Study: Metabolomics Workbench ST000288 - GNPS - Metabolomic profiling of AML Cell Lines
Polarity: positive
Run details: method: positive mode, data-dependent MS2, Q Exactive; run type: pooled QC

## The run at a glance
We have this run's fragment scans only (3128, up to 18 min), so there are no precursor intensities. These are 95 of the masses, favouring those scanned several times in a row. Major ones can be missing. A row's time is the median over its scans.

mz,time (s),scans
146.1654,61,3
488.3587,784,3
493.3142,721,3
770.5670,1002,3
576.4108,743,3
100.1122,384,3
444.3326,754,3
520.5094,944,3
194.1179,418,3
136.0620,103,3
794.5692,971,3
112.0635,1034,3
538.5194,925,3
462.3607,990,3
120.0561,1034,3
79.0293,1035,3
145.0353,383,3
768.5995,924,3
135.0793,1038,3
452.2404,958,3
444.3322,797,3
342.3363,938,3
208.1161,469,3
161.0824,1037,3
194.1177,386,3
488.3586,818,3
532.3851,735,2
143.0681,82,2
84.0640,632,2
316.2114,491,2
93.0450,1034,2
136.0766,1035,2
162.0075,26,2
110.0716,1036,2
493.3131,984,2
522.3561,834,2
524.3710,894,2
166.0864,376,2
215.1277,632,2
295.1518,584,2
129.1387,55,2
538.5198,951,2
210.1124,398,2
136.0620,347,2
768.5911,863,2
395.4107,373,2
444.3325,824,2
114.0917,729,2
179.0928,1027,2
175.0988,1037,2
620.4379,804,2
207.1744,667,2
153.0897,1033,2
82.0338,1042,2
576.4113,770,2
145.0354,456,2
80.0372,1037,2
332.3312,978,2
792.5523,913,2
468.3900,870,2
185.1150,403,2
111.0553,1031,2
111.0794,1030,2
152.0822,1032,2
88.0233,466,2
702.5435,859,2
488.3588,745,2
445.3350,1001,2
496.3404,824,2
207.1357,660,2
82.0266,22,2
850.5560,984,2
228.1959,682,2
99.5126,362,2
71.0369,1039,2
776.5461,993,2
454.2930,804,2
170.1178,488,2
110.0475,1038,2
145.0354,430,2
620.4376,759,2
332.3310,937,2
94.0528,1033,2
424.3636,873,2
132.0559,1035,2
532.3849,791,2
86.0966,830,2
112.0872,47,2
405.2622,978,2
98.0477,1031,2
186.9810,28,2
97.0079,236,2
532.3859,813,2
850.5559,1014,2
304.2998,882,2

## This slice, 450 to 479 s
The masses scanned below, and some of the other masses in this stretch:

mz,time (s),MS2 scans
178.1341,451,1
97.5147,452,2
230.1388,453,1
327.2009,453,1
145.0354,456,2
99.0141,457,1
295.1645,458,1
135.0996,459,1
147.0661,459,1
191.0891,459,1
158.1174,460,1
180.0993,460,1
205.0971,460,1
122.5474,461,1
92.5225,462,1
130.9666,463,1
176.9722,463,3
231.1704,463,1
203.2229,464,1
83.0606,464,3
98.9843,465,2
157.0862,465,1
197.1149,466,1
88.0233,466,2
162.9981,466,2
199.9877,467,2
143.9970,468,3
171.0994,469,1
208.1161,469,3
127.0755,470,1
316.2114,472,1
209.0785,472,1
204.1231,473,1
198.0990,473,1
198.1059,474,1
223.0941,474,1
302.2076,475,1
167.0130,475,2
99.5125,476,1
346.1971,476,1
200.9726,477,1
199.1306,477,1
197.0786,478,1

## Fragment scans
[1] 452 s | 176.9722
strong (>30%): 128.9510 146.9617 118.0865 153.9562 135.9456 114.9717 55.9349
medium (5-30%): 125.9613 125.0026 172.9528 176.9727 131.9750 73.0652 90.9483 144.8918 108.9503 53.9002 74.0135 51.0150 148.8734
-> Reads as inorganic or metal-containing ion. (p = 0.80)

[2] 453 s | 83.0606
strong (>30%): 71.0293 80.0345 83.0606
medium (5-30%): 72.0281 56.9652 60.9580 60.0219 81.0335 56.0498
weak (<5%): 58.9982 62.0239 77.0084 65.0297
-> Best ion formula, uncertain: C4H7N2+. This scan alone may not settle the call. Some main peaks are unassigned, so the spectrum may be mixed.

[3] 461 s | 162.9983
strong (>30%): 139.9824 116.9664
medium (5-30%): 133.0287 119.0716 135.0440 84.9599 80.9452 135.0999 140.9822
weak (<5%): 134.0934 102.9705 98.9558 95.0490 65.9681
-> Reads as inorganic or metal-containing ion. (p = 0.80)

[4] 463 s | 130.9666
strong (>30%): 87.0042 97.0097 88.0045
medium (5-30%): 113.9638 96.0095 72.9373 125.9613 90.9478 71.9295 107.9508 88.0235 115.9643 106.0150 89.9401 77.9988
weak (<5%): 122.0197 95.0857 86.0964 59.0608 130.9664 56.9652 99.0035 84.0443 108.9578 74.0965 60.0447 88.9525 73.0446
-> Likely iron adduct ion: FeC2H5NO2+. (p = 0.97)

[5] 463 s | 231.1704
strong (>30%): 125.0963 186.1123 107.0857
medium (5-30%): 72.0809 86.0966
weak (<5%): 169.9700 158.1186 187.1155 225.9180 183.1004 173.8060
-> Best ion formula, uncertain: C11H23N2O3+. (p = 0.83).
Peak formulas, by exact mass: 186.1123: C9H16NO3+ (C2H7N lost); 125.0963: C8H13O+ (C3H10N2O2 lost); 107.0857: C8H11+; 86.0966: C5H12N+ (C6H11NO3 lost); 72.0809: C4H10N+ (C7H13NO3 lost)

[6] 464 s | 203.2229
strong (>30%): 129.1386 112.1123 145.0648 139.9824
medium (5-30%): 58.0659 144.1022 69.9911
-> [M+H]+ of C10H26N4; probably Spermine, NCCCNCCCCNCCCN or a near isomer. Some main peaks are unassigned, so the spectrum may be mixed.

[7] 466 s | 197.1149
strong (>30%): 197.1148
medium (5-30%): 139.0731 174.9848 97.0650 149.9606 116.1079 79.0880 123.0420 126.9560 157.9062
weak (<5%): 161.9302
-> Likely formula C9H18O3 ([M+Na]+, ion C9H18NaO3+).

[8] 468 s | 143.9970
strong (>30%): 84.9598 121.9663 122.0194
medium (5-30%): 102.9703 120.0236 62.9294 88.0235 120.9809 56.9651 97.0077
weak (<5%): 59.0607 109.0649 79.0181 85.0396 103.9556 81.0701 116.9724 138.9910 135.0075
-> Reads as inorganic or metal-containing ion. (p = 0.80)

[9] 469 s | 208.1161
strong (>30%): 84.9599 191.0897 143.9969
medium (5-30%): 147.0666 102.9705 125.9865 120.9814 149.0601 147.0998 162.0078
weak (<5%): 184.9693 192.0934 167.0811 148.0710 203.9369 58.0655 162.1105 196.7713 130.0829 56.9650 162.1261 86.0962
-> Neutral losses: NH3 to 191.0897.

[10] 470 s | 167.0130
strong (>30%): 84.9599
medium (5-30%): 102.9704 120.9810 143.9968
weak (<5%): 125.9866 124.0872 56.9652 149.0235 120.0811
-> Reads as inorganic or metal-containing ion. (p = 0.80)

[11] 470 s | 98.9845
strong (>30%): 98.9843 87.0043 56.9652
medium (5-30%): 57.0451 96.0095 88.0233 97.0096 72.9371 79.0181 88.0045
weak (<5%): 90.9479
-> Best ion formula, uncertain: C2H4KO2+. The call may need more than this one scan. Some main peaks are unassigned, so the spectrum may be mixed.

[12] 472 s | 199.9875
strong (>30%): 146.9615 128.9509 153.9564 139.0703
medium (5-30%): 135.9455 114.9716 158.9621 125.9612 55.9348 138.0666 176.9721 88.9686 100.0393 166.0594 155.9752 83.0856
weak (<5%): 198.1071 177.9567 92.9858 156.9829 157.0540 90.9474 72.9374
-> Reads as inorganic or metal-containing ion. (p = 0.80)

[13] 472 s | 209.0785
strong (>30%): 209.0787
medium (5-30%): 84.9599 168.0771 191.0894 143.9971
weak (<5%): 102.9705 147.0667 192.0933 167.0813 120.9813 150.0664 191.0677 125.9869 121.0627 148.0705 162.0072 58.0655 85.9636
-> Ion formula C9H14NaO4+; adduct and structure open. Another ion of the same compound would help confirm this.

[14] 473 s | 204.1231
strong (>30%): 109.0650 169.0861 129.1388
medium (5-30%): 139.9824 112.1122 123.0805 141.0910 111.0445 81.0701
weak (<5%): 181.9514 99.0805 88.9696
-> Ion formula C9H18NO4+; adduct and structure open. (p = 1.00).
Peak formulas, by exact mass: 169.0861: C9H13O3+ (H2O + NH3 lost); 141.0910: C8H13O2+ (CH5NO2 lost); 123.0805: C8H11O+; 111.0445: C6H7O2+; 109.0650: C7H9O+; 99.0805: C6H11O+ (C3H7NO3 lost); 81.0701: C6H9+ (C3H9NO4 lost)

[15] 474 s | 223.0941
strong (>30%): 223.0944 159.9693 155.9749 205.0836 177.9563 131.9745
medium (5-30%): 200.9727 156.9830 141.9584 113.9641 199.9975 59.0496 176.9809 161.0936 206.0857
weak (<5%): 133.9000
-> Reads as inorganic or metal-containing ion. (p = 0.80)

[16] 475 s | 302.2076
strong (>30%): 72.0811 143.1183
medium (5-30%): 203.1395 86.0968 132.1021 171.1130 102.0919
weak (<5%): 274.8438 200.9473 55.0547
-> Likely formula C14H27N3O4 ([M+H]+, ion C14H28N3O4+). (p = 0.96).
Structure candidates for C14H27N3O4 [M+H]+, most likely first: 17% Ala-Val-Ile, CCC(C)C(NC(=O)C(NC(=O)C(C)N)C(C)C)C(=O)O; 12% Ala-Val-Leu, CC(C)CC(NC(=O)C(NC(=O)C(C)N)C(C)C)C(=O)O; 71% none of these
Peak formulas, by exact mass: 203.1395: C9H19N2O3+ (C5H9NO lost); 171.1130: C8H15N2O2+ (C6H13NO2 lost); 143.1183: C7H15N2O+ (C7H13NO3 lost); 132.1021: C6H14NO2+ (C8H14N2O2 lost); 102.0919: C5H12NO+; 86.0968: C5H12N+; 72.0811: C4H10N+

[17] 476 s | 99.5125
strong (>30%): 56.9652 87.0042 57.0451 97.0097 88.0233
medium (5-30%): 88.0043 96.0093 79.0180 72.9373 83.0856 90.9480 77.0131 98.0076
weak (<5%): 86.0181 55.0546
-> No confident match or formula.

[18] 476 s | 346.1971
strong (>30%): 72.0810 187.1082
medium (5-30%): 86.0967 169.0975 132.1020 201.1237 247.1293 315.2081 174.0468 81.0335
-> Likely formula C15H27N3O6 ([M+H]+, ion C15H28N3O6+). (p = 0.96). Class: Polypeptides.
Structure candidates for C15H27N3O6 [M+H]+, most likely first: 9% Val-Asp-Ile, CCC(C)C(NC(=O)C(CC(=O)O)NC(=O)C(N)C(C)C)C(=O)O; 7% Val-Asp-Leu, CC(C)CC(NC(=O)C(CC(=O)O)NC(=O)C(N)C(C)C)C(=O)O; 84% none of these
Peak formulas, by exact mass: 247.1293: C10H19N2O5+ (C5H9NO lost); 201.1237: C9H17N2O3+ (C6H11NO3 lost); 187.1082: C8H15N2O3+ (C7H13NO3 lost); 169.0975: C8H13N2O2+ (C7H15NO4 lost); 132.1020: C6H14NO2+; 86.0967: C5H12N+; 81.0335: C5H5O+; 72.0810: C4H10N+

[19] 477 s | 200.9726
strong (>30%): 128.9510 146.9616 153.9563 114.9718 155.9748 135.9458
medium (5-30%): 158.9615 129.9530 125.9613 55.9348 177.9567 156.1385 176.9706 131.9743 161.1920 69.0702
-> Reads as inorganic or metal-containing ion. (p = 0.80)

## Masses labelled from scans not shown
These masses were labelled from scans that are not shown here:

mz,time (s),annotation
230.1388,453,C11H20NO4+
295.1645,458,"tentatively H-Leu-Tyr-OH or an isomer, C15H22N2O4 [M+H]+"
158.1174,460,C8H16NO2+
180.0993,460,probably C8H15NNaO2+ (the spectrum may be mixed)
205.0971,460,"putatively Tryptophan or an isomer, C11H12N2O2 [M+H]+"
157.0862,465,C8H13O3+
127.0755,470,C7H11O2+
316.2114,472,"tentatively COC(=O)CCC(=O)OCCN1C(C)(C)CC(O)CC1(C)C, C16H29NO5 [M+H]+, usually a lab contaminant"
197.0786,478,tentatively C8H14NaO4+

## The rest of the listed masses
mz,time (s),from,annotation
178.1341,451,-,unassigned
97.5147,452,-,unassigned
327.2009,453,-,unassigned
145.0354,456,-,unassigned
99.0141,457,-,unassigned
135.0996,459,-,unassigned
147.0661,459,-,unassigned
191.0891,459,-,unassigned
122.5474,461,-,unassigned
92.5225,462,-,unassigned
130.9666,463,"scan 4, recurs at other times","probably an iron adduct ion (perhaps background, or a peak's tail)"
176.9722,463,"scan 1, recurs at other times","probably an inorganic or metal-containing ion (perhaps background, or a peak's tail)"
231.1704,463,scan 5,tentatively C11H23N2O3+
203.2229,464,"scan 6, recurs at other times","likely Spermine or an isomer, C10H26N4 [M+H]+ (the spectrum may be mixed) (perhaps background, or a peak's tail)"
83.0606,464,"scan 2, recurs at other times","tentatively C4H7N2+ (the spectrum may be mixed) (perhaps background, or a peak's tail)"
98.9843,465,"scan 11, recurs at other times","tentatively C2H4KO2+ (the spectrum may be mixed) (perhaps background, or a peak's tail)"
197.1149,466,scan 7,probably C9H18O3 [M+Na]+
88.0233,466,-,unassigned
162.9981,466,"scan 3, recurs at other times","probably an inorganic or metal-containing ion (perhaps background, or a peak's tail)"
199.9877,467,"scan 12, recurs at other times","probably an inorganic or metal-containing ion (perhaps background, or a peak's tail)"
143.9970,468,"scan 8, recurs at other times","probably an inorganic or metal-containing ion (perhaps background, or a peak's tail)"
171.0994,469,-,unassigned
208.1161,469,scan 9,unassigned
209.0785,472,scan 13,probably C9H14NaO4+
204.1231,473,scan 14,C9H18NO4+
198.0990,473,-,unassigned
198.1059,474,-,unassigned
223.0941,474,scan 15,probably an inorganic or metal-containing ion
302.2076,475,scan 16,probably C14H27N3O4 [M+H]+
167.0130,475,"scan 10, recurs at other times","probably an inorganic or metal-containing ion (perhaps background, or a peak's tail)"
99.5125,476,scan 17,unassigned
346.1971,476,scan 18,probably C15H27N3O6 [M+H]+
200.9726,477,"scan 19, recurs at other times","probably an inorganic or metal-containing ion (perhaps background, or a peak's tail)"
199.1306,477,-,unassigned